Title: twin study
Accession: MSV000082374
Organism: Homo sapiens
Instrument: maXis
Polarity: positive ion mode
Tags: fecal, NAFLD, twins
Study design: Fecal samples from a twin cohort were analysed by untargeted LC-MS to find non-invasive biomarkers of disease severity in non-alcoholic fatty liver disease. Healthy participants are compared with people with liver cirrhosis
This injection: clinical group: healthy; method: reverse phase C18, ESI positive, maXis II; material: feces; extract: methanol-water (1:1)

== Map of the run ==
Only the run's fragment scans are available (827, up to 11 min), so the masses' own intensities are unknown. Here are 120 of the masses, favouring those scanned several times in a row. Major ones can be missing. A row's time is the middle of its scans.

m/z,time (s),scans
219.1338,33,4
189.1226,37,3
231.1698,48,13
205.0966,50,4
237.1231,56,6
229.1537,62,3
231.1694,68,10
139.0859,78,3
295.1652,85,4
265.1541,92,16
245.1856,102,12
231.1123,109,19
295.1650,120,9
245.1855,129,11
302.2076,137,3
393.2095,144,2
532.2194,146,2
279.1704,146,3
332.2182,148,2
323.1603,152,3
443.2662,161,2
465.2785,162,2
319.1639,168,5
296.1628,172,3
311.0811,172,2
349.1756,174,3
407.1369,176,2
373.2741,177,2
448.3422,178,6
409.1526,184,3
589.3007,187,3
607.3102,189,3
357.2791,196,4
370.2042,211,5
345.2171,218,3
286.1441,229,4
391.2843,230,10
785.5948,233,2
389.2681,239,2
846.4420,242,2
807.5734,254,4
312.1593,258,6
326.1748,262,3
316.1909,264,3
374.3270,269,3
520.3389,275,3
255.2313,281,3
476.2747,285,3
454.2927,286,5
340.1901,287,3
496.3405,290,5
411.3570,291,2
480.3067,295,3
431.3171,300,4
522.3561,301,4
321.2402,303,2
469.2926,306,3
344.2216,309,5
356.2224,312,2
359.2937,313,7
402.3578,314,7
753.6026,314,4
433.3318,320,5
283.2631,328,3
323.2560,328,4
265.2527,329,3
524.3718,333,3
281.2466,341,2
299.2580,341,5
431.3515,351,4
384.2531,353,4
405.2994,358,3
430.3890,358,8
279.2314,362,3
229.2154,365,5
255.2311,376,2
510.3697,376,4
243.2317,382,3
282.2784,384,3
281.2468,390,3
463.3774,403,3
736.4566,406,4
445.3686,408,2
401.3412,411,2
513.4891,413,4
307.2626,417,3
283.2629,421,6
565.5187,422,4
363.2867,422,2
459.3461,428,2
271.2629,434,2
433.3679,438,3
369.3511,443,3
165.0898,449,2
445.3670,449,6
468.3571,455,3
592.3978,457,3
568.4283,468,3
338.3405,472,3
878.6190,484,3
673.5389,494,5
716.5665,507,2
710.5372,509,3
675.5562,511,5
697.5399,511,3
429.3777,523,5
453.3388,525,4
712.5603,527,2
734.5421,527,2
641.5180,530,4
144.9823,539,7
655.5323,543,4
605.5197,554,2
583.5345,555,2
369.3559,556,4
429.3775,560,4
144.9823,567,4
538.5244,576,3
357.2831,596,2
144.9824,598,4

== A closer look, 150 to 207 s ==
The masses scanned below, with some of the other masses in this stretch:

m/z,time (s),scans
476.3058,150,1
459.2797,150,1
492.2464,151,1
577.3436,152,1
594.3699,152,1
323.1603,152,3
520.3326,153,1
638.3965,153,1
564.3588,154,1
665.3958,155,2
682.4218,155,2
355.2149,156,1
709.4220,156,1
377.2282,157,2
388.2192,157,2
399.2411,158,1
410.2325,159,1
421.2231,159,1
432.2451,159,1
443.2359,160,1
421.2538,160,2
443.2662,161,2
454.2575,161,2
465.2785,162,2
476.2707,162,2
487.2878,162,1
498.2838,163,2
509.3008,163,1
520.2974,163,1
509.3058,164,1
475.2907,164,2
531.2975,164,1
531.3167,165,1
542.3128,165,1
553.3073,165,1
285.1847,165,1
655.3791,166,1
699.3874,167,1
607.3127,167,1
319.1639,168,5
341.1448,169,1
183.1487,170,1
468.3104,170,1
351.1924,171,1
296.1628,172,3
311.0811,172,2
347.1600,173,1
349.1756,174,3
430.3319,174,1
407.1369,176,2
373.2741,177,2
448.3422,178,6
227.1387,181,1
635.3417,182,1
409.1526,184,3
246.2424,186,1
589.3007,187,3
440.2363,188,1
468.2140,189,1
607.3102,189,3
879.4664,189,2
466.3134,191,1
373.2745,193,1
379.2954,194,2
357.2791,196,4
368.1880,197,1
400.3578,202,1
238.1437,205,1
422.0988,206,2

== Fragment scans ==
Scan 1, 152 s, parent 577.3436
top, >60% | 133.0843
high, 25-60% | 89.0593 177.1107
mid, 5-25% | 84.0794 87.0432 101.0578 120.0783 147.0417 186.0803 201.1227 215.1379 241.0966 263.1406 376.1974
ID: Low-mass fragments fit 89.0593 C4H9O2+, 87.0432 C4H7O2+, 84.0794 C5H10N+. Often a marker: 89.0593 (polyethylene glycol unit); isomers are possible.

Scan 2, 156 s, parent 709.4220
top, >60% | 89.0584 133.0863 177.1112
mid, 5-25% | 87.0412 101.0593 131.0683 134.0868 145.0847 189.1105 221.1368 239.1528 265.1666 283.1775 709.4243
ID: Tentative composition C31H65O17+. Another ion of the same compound would help confirm this.
Assigned peaks:
- 89.0584: C4H9O2+
- 101.0593: C5H9O2+
- 145.0847: C7H13O3+
- 177.1112: C8H17O4+
- 189.1105: C9H17O4+
- 221.1368: C10H21O5+
- 709.4243: precursor

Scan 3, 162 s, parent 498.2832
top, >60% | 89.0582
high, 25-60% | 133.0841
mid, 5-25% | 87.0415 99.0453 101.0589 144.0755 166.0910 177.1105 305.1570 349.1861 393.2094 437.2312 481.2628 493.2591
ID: Low-mass fragments fit 144.0755 C5H10N3O2+, 89.0582 C4H9O2+. Often a marker: 89.0582 (polyethylene glycol unit); isomers are possible.

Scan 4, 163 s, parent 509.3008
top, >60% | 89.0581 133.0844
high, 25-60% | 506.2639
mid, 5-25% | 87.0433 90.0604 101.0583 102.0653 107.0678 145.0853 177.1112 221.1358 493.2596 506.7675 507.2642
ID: Low-mass fragments fit 102.0653 C3H8N3O+, 87.0433 C4H7O2+.

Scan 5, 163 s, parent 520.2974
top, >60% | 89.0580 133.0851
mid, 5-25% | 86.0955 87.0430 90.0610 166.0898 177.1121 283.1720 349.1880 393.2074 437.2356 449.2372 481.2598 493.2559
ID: Low-mass fragments fit 87.0430 C4H7O2+, 86.0955 C5H12N+.

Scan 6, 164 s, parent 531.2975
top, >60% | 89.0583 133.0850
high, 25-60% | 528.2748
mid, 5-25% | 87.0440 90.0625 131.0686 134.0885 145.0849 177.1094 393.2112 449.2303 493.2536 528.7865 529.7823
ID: Low-mass fragments fit 89.0583 C4H9O2+, 87.0440 C4H7O2+. Often a marker: 89.0583 (polyethylene glycol unit); isomers are possible.

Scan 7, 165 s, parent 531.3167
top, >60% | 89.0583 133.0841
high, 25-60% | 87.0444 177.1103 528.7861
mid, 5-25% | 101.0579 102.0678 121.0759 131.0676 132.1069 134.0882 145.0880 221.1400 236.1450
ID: Low-mass fragments fit 89.0583 C4H9O2+, 87.0444 C4H7O2+. Often a marker: 89.0583 (polyethylene glycol unit); isomers are possible.

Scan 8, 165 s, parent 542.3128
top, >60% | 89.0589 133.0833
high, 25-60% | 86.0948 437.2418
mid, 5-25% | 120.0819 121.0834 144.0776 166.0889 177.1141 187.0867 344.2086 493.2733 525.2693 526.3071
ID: Low-mass fragments fit 89.0589 C4H9O2+. Often a marker: 89.0589 (polyethylene glycol unit); isomers are possible.

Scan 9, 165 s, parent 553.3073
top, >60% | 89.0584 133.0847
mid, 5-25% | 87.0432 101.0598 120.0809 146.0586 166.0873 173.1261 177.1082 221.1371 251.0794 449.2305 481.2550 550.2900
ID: Low-mass fragments fit 120.0809 C8H10N+, 101.0598 C5H9O2+, 89.0584 C4H9O2+, 87.0432 C4H7O2+. Often a marker: 89.0584 (polyethylene glycol unit); isomers are possible.

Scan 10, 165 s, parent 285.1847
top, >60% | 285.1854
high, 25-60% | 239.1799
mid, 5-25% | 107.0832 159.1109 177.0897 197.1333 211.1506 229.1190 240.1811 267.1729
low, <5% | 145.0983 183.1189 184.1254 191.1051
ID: Tentative composition C19H25O2+. A better scan would help confirm this.

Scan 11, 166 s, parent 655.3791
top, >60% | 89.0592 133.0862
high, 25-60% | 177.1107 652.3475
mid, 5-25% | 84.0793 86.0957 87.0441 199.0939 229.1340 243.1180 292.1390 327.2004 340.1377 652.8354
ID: Low-mass fragments fit 89.0592 C4H9O2+, 87.0441 C4H7O2+, 86.0957 C5H12N+, 84.0793 C5H10N+. Often a marker: 89.0592 (polyethylene glycol unit), 84.0793 (lysine or pipecolate immonium); isomers are possible.

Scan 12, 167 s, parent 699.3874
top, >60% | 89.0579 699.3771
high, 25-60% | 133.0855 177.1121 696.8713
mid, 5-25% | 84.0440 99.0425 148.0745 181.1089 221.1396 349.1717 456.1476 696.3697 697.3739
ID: Low-mass fragments fit 133.0855 C6H13O3+, 84.0440 C4H6NO+. Often a marker: 133.0855 (polyethylene glycol unit), 84.0440 (glutamate or glutamine fragment); isomers are possible.

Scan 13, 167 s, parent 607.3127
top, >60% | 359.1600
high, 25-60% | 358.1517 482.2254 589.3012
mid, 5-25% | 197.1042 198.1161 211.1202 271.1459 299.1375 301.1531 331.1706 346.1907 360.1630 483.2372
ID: Tentative composition C33H43N4O7+.
Assigned peaks:
- 211.1202: C11H17NO3+•
- 271.1459: C21H19+
- 299.1375: C17H19N2O3+
- 301.1531: C17H21N2O3+
- 331.1706: C14H25N3O6+•
- 358.1517: C22H20N3O2+
- 482.2254: C26H32N3O6+
- 589.3012: C33H41N4O6+ (H2O lost)

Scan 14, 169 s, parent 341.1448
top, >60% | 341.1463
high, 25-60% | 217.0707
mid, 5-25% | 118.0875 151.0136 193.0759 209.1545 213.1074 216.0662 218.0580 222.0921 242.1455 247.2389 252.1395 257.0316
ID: Tentative composition C17H22N2NaO4+. Another ion of the same compound would help confirm this.

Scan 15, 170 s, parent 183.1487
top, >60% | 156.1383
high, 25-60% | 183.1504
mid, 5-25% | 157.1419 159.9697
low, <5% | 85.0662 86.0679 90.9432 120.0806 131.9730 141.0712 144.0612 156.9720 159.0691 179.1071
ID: Likely formula C10H18N2O ([M+H]+, ion C10H19N2O+). A better scan would help confirm this.
Assigned peaks:
- 120.0806: C8H10N+
- 156.1383: C9H18NO+ (HCN lost)

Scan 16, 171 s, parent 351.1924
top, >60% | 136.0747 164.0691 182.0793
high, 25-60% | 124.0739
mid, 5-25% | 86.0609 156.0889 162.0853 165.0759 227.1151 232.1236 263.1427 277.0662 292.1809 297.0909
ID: Likely formula C18H26N2O5 ([M+H]+, ion C18H27N2O5+). A better scan would help confirm this.
Assigned peaks:
- 124.0739: C7H10NO+
- 136.0747: C8H10NO+
- 164.0691: C9H10NO2+
- 182.0793: C9H12NO3+

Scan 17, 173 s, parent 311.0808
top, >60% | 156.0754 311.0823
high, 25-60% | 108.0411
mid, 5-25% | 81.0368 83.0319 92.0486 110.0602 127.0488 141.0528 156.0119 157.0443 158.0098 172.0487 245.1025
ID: Low-mass fragments fit 156.0754 C6H10N3O2+, 127.0488 C5H7N2O2+, 110.0602 C6H8NO+, 92.0486 C6H6N+.

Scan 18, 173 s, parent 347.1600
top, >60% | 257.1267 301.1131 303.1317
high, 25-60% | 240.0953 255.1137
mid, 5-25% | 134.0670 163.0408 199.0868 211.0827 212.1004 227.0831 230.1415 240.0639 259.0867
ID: Unassigned.

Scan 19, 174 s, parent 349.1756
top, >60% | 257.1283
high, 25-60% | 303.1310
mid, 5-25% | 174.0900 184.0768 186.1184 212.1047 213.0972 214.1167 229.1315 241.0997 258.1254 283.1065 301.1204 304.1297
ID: Tentative composition C18H25N2O5+.
Assigned peaks:
- 174.0900: C11H12NO+
- 212.1047: C14H14NO+
- 229.1315: C14H17N2O+
- 257.1283: C15H17N2O2+ (C3H8O3 lost)
- 283.1065: C16H15N2O3+
- 303.1310: C16H19N2O4+ (C2H6O lost)

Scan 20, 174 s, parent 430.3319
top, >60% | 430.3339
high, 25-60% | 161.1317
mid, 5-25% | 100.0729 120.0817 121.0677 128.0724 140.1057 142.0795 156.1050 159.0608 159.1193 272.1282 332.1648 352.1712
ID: Low-mass fragments fit 161.1317 C12H17+.

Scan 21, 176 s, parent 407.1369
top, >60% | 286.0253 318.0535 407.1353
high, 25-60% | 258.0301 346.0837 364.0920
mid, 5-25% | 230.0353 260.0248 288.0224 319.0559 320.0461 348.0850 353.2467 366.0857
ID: [M+H]+ of C20H23ClN2O5, probably Amlodipine metabolite M9, CCOC(=O)c1c(COCCN)nc(C)c(C(=O)OC)c1-c1ccccc1Cl.

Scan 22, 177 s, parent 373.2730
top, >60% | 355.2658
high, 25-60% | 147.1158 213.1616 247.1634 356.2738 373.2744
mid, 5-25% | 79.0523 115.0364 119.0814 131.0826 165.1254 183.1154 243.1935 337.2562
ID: Tentative composition C24H37O3+.

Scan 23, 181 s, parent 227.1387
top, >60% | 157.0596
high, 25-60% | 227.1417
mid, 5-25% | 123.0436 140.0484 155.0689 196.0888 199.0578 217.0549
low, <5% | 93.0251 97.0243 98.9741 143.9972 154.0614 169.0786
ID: Likely formula C11H18N2O3 ([M+H]+, ion C11H19N2O3+).
Assigned peaks:
- 123.0436: C7H7O2+
- 155.0689: C8H11O3+ (C3H8N2 lost)
- 157.0596: C6H9N2O3+ (C5H10 lost)
Ranked candidates for C11H18N2O3 [M+H]+:
- pentobarbital, CCCC(C)C1(CC)C(=O)NC(=O)NC1=O: 0.22
- Amobarbital, CCC1(CCC(C)C)C(=O)N=C(O)NC1=O: 0.09
- something else: 0.69

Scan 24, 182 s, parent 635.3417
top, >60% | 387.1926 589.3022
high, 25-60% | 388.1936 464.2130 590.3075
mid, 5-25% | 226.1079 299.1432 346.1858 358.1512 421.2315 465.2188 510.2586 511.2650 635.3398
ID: Tentative composition C33H48N4NaO7+. Another ion of the same compound would help confirm this.
Assigned peaks:
- 358.1512: C20H21N3NaO2+
- 465.2188: C24H32N3NaO5+•
- 635.3398: precursor

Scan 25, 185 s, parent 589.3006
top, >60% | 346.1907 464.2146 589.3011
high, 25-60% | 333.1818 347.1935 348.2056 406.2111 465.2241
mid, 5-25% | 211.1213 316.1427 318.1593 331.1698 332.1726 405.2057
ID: Likely formula C33H40N4O6 ([M+H]+, ion C33H41N4O6+). Class: Tetrapyrroles and derivatives.
Assigned peaks:
- 211.1213: C14H15N2+
- 316.1427: C20H18N3O+
- 318.1593: C20H20N3O+
- 331.1698: C14H25N3O6+•
- 332.1726: C21H22N3O+
- 333.1818: C23H25O2+
- 348.2056: C22H26N3O+
- 406.2111: C24H28N3O3+
- 464.2146: C26H30N3O5+
- 465.2241: C28H33O6+
- 589.3011: precursor
Ranked candidates for C33H40N4O6 [M+H]+:
- CC=C1C(=CC2=NC(=Cc3[nH]c(CC4NC(=O)C(CC)=C4C)c(C)c3CCC(=O)O)C(CCC(=O)O)=C2C)NC(=O)C1C (in silico): 0.10
- something else: 0.90

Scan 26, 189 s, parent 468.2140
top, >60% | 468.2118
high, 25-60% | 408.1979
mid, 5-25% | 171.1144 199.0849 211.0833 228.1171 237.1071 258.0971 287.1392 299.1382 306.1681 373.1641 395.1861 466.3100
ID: Tentative composition C25H30N3O6+. A better scan would help confirm this.
Assigned peaks:
- 199.0849: C12H11N2O+
- 211.0833: C10H13NO4+•
- 228.1171: C6H18N3O6+
- 237.1071: C8H17N2O6+
- 258.0971: C11H16NO6+
- 287.1392: C19H17N3+•
- 299.1382: C17H19N2O3+
- 306.1681: C17H24NO4+
- 373.1641: C21H25O6+ (C4H5N3 lost)
- 468.2118: precursor

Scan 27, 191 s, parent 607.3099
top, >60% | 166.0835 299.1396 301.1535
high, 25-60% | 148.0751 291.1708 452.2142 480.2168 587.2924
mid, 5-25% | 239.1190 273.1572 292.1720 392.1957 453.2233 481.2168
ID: Likely formula C33H42N4O7 ([M+H]+, ion C33H43N4O7+). Class: Tetrapyrroles and derivatives. A better scan would help confirm this.
Assigned peaks:
- 148.0751: C9H10NO+
- 273.1572: C16H21N2O2+
- 301.1535: C17H21N2O3+
- 392.1957: C23H26N3O3+
- 452.2142: C25H30N3O5+
- 453.2233: C27H33O6+
- 480.2168: C31H30NO4+
- 481.2168: C28H33O7+

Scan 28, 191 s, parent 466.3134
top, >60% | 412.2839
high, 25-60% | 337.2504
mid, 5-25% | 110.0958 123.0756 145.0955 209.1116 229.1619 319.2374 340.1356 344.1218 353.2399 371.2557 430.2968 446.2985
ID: Tentative composition C26H44NO6+.

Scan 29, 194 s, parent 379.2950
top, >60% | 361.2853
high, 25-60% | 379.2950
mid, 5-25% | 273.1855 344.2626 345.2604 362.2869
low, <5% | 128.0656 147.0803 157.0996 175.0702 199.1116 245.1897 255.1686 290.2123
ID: Tentative composition C22H39N2O3+. A better scan would help confirm this.

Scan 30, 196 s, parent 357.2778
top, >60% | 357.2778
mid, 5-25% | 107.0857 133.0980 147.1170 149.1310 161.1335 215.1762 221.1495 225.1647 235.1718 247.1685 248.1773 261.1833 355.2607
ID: Composition C24H37O2+; not identified further.

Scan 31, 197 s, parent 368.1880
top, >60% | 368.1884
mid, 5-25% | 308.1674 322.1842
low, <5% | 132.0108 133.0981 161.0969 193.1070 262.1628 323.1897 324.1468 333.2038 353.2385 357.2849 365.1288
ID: Tentative composition C19H30NO4S+. A better scan would help confirm this.

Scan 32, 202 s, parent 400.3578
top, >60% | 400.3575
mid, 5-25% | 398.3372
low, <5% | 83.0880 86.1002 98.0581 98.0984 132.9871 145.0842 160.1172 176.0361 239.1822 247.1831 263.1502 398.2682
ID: Tentative composition C27H46NO+. A better scan would help confirm this.

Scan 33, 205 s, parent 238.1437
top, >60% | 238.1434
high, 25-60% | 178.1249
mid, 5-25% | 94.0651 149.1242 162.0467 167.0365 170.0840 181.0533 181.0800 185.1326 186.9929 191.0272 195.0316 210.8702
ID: Composition C13H20NO3+; not identified further. A better scan would help confirm this.

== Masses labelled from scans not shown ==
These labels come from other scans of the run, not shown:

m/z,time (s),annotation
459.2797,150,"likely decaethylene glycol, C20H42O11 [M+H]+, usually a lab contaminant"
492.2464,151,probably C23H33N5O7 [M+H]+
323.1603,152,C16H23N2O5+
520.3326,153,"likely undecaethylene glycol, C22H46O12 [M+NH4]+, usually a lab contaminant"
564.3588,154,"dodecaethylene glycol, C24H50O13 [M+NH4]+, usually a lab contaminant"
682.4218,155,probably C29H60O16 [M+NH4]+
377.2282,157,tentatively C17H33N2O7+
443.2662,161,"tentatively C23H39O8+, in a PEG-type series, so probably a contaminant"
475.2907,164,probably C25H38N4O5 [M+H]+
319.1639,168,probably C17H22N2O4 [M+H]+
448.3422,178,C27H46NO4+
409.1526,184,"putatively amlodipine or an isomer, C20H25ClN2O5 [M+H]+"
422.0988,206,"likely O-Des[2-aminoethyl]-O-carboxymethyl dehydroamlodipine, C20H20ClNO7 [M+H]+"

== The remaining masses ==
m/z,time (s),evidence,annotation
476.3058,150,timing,"probably [M+NH4]+ of the molecule that gives 459.2797 (likely decaethylene glycol), usually a lab contaminant"
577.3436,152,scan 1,unlabelled
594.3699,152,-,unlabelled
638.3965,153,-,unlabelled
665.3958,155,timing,probably [M+H]+ of the molecule that gives 682.4218 (C29H60O16)
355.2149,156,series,"probably an ethoxylated polymer, in a series 44.026 Da apart in neutral mass"
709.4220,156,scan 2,tentatively C31H65O17+
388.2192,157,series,"probably an ethoxylated polymer, in a series 44.026 Da apart in neutral mass"
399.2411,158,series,"probably an ethoxylated polymer, in a series 44.026 Da apart in neutral mass"
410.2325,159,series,"probably an ethoxylated polymer, in a series 44.026 Da apart in neutral mass"
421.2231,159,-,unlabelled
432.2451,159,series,"probably an ethoxylated polymer, in a series 44.026 Da apart in neutral mass"
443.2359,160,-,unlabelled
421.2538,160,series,"probably an ethoxylated polymer, in a series 44.026 Da apart in neutral mass"
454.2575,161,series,"probably an ethoxylated polymer, in a series 44.026 Da apart in neutral mass"
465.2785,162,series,"probably an ethoxylated polymer, in a series 44.026 Da apart in neutral mass"
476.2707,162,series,"probably an ethoxylated polymer, in a series 44.026 Da apart in neutral mass"
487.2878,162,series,"probably an ethoxylated polymer, in a series 44.026 Da apart in neutral mass"
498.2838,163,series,"probably an ethoxylated polymer, in a series 44.026 Da apart in neutral mass"
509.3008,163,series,"probably an ethoxylated polymer, in a series 44.026 Da apart in neutral mass"
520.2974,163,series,"probably an ethoxylated polymer, in a series 44.026 Da apart in neutral mass"
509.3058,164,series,"probably an ethoxylated polymer, in a series 44.026 Da apart in neutral mass"
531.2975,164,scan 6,unlabelled
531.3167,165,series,"probably an ethoxylated polymer, in a series 44.026 Da apart in neutral mass"
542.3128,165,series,"probably an ethoxylated polymer, in a series 44.026 Da apart in neutral mass"
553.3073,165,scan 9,unlabelled
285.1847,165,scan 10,tentatively C19H25O2+
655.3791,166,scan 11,unlabelled
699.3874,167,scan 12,unlabelled
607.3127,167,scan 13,tentatively C33H43N4O7+
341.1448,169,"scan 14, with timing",probably [M+Na]+ of the molecule that gives 319.1639 (C17H22N2O4)
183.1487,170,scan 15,probably C10H18N2O [M+H]+
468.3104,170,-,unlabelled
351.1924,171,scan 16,probably C18H26N2O5 [M+H]+
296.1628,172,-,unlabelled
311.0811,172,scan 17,unlabelled
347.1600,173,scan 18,unlabelled
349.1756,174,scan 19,tentatively C18H25N2O5+
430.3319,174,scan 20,unlabelled
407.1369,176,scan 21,"likely Amlodipine metabolite M9, C20H23ClN2O5 [M+H]+"
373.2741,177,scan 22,tentatively C24H37O3+
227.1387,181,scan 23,probably C11H18N2O3 [M+H]+
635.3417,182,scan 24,tentatively C33H48N4NaO7+
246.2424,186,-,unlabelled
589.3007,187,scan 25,probably C33H40N4O6 [M+H]+
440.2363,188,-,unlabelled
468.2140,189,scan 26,tentatively C25H30N3O6+
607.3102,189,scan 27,probably C33H42N4O7 [M+H]+
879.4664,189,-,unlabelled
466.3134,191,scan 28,tentatively C26H44NO6+
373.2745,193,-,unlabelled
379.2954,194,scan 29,tentatively C22H39N2O3+
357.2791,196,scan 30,probably C24H37O2+
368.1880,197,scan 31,tentatively C19H30NO4S+
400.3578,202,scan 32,tentatively C27H46NO+
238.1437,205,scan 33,probably C13H20NO3+

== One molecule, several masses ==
- At 150 s, 2 masses probably come from one molecule, likely decaethylene glycol (C20H42O11), usually a lab contaminant: 459.2797 [M+H]+ and 476.3058 [M+NH4]+.
- At 155 s, 2 masses probably come from one molecule, C29H60O16: 682.4218 [M+NH4]+ and 665.3958 [M+H]+.
- At 168 s, 2 masses probably come from one molecule, C17H22N2O4: 319.1639 [M+H]+ and 341.1448 [M+Na]+.